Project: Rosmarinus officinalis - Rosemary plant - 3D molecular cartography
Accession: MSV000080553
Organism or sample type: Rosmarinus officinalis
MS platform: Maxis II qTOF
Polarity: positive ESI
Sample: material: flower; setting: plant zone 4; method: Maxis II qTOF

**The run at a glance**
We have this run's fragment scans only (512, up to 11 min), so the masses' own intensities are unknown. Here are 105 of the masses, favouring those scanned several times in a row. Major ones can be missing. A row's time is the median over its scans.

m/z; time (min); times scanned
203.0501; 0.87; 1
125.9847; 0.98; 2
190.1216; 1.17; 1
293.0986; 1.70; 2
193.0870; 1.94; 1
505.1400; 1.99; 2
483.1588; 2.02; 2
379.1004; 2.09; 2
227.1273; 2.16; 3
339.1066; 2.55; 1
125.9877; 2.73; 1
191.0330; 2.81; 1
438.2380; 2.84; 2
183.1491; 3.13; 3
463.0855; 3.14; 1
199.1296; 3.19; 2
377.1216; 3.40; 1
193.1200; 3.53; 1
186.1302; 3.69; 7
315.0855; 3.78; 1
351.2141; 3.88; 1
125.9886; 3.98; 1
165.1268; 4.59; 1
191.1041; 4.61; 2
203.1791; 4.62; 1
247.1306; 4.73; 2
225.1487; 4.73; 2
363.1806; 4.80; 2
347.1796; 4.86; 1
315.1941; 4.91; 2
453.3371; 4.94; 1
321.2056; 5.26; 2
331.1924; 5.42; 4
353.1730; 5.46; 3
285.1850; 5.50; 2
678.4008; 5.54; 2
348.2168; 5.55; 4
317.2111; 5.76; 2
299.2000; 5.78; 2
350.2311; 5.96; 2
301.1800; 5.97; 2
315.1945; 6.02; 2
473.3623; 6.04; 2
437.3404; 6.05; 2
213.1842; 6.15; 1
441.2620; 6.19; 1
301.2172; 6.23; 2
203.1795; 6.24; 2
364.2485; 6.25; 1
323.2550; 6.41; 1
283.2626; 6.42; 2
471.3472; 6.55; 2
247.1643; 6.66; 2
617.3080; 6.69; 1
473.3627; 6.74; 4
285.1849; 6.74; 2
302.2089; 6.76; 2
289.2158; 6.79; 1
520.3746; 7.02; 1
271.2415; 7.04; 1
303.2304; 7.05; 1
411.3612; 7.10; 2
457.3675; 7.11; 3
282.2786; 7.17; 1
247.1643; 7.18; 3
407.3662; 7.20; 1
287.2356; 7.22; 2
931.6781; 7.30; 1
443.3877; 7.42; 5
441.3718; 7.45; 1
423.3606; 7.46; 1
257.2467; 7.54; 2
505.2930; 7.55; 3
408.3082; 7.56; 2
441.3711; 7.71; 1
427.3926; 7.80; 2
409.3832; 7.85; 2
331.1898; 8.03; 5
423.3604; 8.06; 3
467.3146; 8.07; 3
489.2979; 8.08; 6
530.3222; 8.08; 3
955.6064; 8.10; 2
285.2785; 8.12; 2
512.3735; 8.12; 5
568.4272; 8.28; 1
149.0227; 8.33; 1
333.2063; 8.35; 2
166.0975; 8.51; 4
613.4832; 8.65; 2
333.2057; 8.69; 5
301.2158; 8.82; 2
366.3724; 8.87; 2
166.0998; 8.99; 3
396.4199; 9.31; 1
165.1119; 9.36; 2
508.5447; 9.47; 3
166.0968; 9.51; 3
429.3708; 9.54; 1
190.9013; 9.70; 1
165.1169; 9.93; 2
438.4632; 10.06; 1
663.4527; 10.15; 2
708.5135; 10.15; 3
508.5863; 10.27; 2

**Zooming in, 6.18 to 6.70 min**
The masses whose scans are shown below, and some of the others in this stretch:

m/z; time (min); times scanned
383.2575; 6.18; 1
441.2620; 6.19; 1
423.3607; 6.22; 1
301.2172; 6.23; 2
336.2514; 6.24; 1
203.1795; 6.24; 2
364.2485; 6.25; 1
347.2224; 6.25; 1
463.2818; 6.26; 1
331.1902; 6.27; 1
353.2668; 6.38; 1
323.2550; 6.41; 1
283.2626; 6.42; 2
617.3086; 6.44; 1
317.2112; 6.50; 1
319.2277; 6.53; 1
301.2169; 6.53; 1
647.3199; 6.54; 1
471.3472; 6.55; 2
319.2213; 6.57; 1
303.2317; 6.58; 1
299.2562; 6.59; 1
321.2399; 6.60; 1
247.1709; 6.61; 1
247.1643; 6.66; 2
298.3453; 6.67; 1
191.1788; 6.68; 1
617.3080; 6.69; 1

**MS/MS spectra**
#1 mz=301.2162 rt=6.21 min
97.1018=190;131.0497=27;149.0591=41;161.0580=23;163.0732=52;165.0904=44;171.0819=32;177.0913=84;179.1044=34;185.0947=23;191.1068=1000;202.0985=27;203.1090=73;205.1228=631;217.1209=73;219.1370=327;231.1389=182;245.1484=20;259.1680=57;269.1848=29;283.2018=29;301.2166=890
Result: The ion is C20H29O2+.
Peak assignments:
m/z 97.1018 C7H13+
m/z 149.0591 C9H9O2+
m/z 165.0904 C10H13O2+
m/z 177.0913 C11H13O2+
m/z 191.1068 C12H15O2+
m/z 205.1228 C13H17O2+ loss of C7H12
m/z 217.1209 C14H17O2+ loss of C6H12
m/z 219.1370 C14H19O2+ loss of C6H10
m/z 231.1389 C15H19O2+ loss of C5H10
m/z 259.1680 C17H23O2+ loss of C3H6
m/z 301.2166 precursor

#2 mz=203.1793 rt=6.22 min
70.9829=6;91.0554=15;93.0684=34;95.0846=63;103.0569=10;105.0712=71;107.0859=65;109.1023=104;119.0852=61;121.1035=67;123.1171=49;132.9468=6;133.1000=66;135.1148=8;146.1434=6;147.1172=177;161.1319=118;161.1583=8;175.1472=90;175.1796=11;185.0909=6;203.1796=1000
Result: The ion is C15H23+.
Peak assignments:
m/z 95.0846 C7H11+
m/z 107.0859 C8H11+ loss of C7H12
m/z 119.0852 C9H11+ loss of C6H12
m/z 123.1171 C9H15+ loss of C6H8
m/z 133.1000 C10H13+ loss of C5H10
m/z 147.1172 C11H15+ loss of C4H8
m/z 161.1319 C12H17+ loss of C3H6
m/z 175.1472 C13H19+ loss of C2H4
m/z 203.1796 precursor

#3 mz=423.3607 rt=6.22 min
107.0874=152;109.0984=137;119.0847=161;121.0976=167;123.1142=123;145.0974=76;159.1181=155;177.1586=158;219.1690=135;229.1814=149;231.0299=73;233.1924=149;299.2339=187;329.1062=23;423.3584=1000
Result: Small ions: 119.0847 C9H11+. Ranked ion formulas (unconfirmed): C25H47N2O3+ 0.10. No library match.

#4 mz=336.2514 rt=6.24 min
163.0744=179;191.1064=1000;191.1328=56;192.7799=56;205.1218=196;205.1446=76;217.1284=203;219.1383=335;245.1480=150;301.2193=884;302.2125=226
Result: Tentative composition C20H34NO3+.
Peak assignments:
m/z 163.0744 C10H11O2+
m/z 191.1064 C12H15O2+
m/z 205.1218 C13H17O2+
m/z 219.1383 C14H19O2+
m/z 302.2125 C19H28NO2+

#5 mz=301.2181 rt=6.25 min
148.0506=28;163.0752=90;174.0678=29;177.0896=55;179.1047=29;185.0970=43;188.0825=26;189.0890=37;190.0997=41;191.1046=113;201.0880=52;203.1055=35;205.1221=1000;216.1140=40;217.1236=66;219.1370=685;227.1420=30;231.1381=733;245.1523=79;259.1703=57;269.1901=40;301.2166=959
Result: The ion is C20H29O2+.
Structure candidates for C20H28O2 [M+H]+, most likely first:
C=C(C)c1cc2c(c(OC)c1O)C1(C)CCCC(C)(C)C1C2 (0.09)
COc1c(C(C)C)cc2c(c1O)C1=C(CC2)C(C)(C)CCC1 (in silico) (0.03)
none of these (0.88)
Peak assignments:
m/z 163.0752 C10H11O2+
m/z 185.0970 C13H13O+
m/z 205.1221 C13H17O2+ loss of C7H12
m/z 219.1370 C14H19O2+ loss of C6H10
m/z 231.1381 C15H19O2+ loss of C5H10
m/z 245.1523 C16H21O2+ loss of C4H8
m/z 259.1703 C17H23O2+ loss of C3H6
m/z 269.1901 C19H25O+ loss of CH4O
m/z 301.2166 precursor

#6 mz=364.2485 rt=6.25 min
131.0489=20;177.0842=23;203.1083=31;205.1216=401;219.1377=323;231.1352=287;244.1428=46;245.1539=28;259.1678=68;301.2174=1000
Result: C21H34NO4+; most likely C21H30O4 as [M+NH4]+. No structure assigned.
Structure candidates for C21H30O4 [M+NH4]+, most likely first:
COC(=O)C12CCCC(C)(C)C1CCc1cc(C(C)C)c(O)c(O)c12 (0.23)
COc1c(C(C)C)cc2c(c1O)C1(C(=O)O)CCCC(C)(C)C1CC2 (0.16)
COc1c(O)c(C(C)C)cc2c1C1(C(=O)O)CCCC(C)(C)C1CC2 (0.13)
12-Hydroxy-11-methoxy-8,11,13-abietatrien-20-oic acid, CCCc1cc2c(c(OC)c1O)C1(C(=O)O)CCCC(C)(C)C1CC2 (0.10)
CC(C)c1cc2c(c(O)c1O)C1(C(=O)O)CCCC(C)(C)C1(C)CC2 (0.08)
none of these (0.30)
Peak assignments:
m/z 205.1216 C13H17O2+
m/z 219.1377 C14H19O2+
m/z 259.1678 C17H23O2+
m/z 301.2174 C20H29O2+ loss of CH5NO2

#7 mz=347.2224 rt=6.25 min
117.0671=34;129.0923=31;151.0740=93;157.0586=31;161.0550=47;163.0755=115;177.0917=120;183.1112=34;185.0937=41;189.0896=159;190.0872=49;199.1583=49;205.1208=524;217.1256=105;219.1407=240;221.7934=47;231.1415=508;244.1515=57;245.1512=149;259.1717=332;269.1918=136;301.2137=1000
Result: Appears at about the same time as scan 6, and together they fit one molecule, C21H30O4, as [M+NH4]+ there and [M+H]+ here. That would make the ion C21H31O4+.

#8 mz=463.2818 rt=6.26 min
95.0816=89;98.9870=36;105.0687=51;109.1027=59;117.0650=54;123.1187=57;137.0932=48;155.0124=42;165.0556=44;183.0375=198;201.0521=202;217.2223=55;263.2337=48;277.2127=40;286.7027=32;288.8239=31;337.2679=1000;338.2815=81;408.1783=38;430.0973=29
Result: Tentative composition C23H44O7P+. This scan alone may not settle the call.

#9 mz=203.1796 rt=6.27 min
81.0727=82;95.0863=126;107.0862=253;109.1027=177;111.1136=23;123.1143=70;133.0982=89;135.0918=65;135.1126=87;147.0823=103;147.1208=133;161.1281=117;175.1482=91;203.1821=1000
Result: Precursor loses C2H4 to 175.1482. Small ions: 107.0862 C8H11+, 95.0863 C7H11+. Formula: undetermined. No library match.

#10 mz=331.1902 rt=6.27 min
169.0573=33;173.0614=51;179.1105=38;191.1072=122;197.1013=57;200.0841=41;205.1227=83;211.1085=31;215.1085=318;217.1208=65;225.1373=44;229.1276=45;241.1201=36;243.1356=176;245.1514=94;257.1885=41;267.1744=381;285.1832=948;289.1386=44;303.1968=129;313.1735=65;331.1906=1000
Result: Tentatively Carnosol, CC(C)c1cc2c(c(O)c1O)C13CCCC(C)(C)C1CC2OC3=O or a related isomer (C20H26O4, [M+H]+). Likely class: Prenol lipids.
Structure candidates for C20H26O4 [M+H]+, most likely first:
Carnosol, CC(C)c1cc2c(c(O)c1O)C13CCCC(C)(C)C1CC2OC3=O (0.25)
CC(C)c1cc(O)c2c(c1O)C1CC3C(C)(C)CCCC23C(=O)O1 (0.06)
CC(C)c1cc2c(c(O)c1O)C1C3CCC(C)(C)C1CC2OC3=O (0.05)
CC(C)c1cc2c(c(O)c1O)C1(C(=O)O)CCCC3(C)CC31CC2 (0.04)
none of these (0.60)
Peak assignments:
m/z 191.1072 C12H15O2+
m/z 205.1227 C13H17O2+
m/z 217.1208 C14H17O2+
m/z 257.1885 C18H25O+ loss of C2H2O3
m/z 267.1744 C19H23O+ loss of CH2O2 + H2O
m/z 285.1832 C19H25O2+ loss of CH2O2
m/z 303.1968 C19H27O3+ loss of CO
m/z 331.1906 precursor

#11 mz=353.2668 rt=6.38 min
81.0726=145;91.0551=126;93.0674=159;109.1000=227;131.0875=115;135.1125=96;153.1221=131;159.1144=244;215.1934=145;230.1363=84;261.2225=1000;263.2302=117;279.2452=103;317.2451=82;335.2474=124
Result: Tentative composition C21H37O4+. This scan alone may not settle the call.

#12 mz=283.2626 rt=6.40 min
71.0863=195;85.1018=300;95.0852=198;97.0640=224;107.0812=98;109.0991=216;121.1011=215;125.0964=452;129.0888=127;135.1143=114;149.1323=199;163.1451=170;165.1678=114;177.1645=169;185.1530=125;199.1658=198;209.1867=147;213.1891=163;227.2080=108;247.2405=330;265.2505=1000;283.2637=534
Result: The ion is C18H35O2+. This scan alone may not settle the call.

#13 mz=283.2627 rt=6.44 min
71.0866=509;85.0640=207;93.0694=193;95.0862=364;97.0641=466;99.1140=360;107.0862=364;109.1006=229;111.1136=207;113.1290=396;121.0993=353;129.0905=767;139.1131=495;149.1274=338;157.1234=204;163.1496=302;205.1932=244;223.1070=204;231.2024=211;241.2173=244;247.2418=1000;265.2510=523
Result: The ion is C18H35O2+.

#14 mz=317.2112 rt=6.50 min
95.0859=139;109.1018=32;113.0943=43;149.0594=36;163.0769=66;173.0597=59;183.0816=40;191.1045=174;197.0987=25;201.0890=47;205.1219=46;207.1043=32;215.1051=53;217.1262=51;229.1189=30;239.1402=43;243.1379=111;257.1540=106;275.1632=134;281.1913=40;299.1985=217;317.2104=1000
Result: The ion is C20H29O3+.
Structure candidates, most likely first:
CC1(C(=O)O)CCCC2(C)C3=CCC4CC3(CCC12)CC4(O)CO as [M+H-H2O]+ (0.26)
11-Hydroxysugiol, CC(C)c1cc2c(c(O)c1O)C1(C)CCCC(C)(C)C1CC2=O as [M+H]+ (0.07)
Royleanone, CC(C)C1=C(O)C2=C(C(=O)C1=O)C1(C)CCCC(C)(C)C1CC2 as [M+H]+ (0.06)
20-deoxocarnosol, CC(C)c1cc2c(c(O)c1O)C13CCCC(C)(C)C1CC2OC3 as [M+H]+ (0.05)
CC(C)c1cc(O)c2c(c1O)C(=O)CC1C(C)(C)CCCC21C as [M+H]+ (0.04)
none of these (0.52)
Peak assignments:
m/z 95.0859 C7H11+
m/z 109.1018 C8H13+
m/z 149.0594 C9H9O2+
m/z 173.0597 C11H9O2+
m/z 205.1219 C13H17O2+
m/z 215.1051 C14H15O2+
m/z 243.1379 C16H19O2+ loss of C4H10O
m/z 257.1540 C17H21O2+ loss of C3H8O
m/z 275.1632 C17H23O3+ loss of C3H6
m/z 281.1913 C20H25O+ loss of 2 H2O
m/z 299.1985 C20H27O2+ loss of H2O
m/z 317.2104 precursor

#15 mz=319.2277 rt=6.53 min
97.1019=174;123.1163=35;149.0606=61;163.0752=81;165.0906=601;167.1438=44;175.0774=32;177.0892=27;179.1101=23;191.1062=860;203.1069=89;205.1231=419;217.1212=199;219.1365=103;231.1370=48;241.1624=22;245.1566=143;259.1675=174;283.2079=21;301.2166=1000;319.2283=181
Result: The ion is C20H31O3+.
Peak assignments:
m/z 97.1019 C7H13+
m/z 149.0606 C9H9O2+
m/z 163.0752 C10H11O2+
m/z 165.0906 C10H13O2+
m/z 167.1438 C11H19O+
m/z 191.1062 C12H15O2+
m/z 203.1069 C13H15O2+
m/z 205.1231 C13H17O2+
m/z 217.1212 C14H17O2+
m/z 219.1365 C14H19O2+
m/z 231.1370 C15H19O2+ loss of C5H12O
m/z 259.1675 C17H23O2+ loss of C3H8O
m/z 301.2166 C20H29O2+ loss of H2O
m/z 319.2283 precursor

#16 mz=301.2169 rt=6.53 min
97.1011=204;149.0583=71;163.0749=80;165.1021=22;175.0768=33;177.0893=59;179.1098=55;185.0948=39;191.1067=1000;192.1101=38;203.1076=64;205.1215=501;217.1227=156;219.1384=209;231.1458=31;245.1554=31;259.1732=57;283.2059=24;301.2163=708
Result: The ion is C20H29O2+.
Peak assignments:
m/z 97.1011 C7H13+
m/z 163.0749 C10H11O2+
m/z 191.1067 C12H15O2+
m/z 203.1076 C13H15O2+ loss of C7H14
m/z 205.1215 C13H17O2+ loss of C7H12
m/z 217.1227 C14H17O2+ loss of C6H12
m/z 219.1384 C14H19O2+ loss of C6H10
m/z 301.2163 precursor

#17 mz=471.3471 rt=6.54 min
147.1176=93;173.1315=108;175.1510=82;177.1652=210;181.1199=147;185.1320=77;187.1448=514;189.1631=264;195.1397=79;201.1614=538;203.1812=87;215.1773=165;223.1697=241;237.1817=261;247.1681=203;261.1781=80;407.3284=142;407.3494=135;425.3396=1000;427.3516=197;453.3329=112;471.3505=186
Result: The ion is C30H47O4+. This scan alone may not settle the call.

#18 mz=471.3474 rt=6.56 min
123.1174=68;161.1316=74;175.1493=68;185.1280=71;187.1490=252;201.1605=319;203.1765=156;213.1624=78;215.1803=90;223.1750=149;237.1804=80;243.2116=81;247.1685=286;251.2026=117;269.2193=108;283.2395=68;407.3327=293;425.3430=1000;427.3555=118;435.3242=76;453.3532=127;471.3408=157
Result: The ion is C30H47O4+.
Structure candidates for C30H48O5 [M+H-H2O]+, most likely first:
euscaphic acid, CC1CCC2(C(=O)O)CCC3(C)C(=CCC4C5(C)CC(O)C(O)C(C)(C)C5CCC43C)C2C1(C)O (0.23)
CC1CCC2(C(=O)O)CCC3(C)C(=CCC4C(C)(CCC(=O)O)C(C(C)(C)O)CCC43C)C2C1C (0.06)
CC1(C)CCC2(C(=O)O)CCC3(C)C(=CCC4C5(CO)CC(O)C(O)C(C)(C)C5CCC43C)C2C1 (0.03)
CC1CCC2(C(=O)O)CCC3(C)C(=CCC4C5(C)C(O)C(O)C(O)C(C)(C)C5CCC43C)C2C1C (0.03)
none of these (0.65)
Peak assignments:
m/z 123.1174 C9H15+
m/z 161.1316 C12H17+
m/z 187.1490 C14H19+
m/z 213.1624 C16H21+
m/z 215.1803 C16H23+
m/z 243.2116 C18H27+
m/z 247.1685 C16H23O2+
m/z 407.3327 C29H43O+ loss of CH2O2 + H2O
m/z 425.3430 C29H45O2+ loss of CH2O2
m/z 427.3555 C29H47O2+ loss of CO2
m/z 435.3242 C30H43O2+ loss of 2 H2O

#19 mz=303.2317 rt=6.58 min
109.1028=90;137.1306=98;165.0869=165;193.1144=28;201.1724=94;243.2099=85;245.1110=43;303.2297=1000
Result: Tentative composition C20H31O2+.

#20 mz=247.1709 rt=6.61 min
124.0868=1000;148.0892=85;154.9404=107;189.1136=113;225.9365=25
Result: Tentative composition C16H23O2+. This scan alone may not settle the call.

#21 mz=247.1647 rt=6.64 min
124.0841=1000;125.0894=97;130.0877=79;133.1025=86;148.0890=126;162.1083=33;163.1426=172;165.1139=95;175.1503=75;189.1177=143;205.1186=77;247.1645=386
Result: Tentative composition C12H19N6+. This scan alone may not settle the call. Much of the strong signal is not assigned to this ion.

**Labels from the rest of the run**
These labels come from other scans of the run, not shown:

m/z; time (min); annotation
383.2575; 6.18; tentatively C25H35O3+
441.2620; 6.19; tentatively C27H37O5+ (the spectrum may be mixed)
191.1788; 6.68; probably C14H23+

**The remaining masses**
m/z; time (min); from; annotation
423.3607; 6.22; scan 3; not assigned
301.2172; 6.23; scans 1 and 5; C20H29O2+
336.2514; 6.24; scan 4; tentatively C20H34NO3+
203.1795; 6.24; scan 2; C15H23+
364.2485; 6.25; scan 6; probably C21H30O4 [M+NH4]+
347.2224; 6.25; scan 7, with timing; probably [M+H]+ of the molecule that gives 364.2485 (C21H30O4)
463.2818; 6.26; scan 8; tentatively C23H44O7P+
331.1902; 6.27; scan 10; tentatively Carnosol or an isomer, C20H26O4 [M+H]+
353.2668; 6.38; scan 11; tentatively C21H37O4+
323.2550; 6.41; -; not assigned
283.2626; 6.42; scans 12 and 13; probably C18H35O2+
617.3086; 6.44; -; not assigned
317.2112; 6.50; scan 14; C20H29O3+
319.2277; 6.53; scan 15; C20H31O3+
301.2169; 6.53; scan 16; C20H29O2+
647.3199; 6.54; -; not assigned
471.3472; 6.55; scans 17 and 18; probably C30H47O4+
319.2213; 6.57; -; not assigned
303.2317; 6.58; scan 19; tentatively C20H31O2+
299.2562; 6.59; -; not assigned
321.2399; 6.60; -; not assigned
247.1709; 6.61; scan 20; tentatively C16H23O2+
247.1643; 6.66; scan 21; tentatively C12H19N6+ (the spectrum may be mixed)
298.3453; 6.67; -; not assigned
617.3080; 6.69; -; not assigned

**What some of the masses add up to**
- At 6.25 min, 2 masses probably come from one molecule, C21H30O4: 364.2485 [M+NH4]+ and 347.2224 [M+H]+.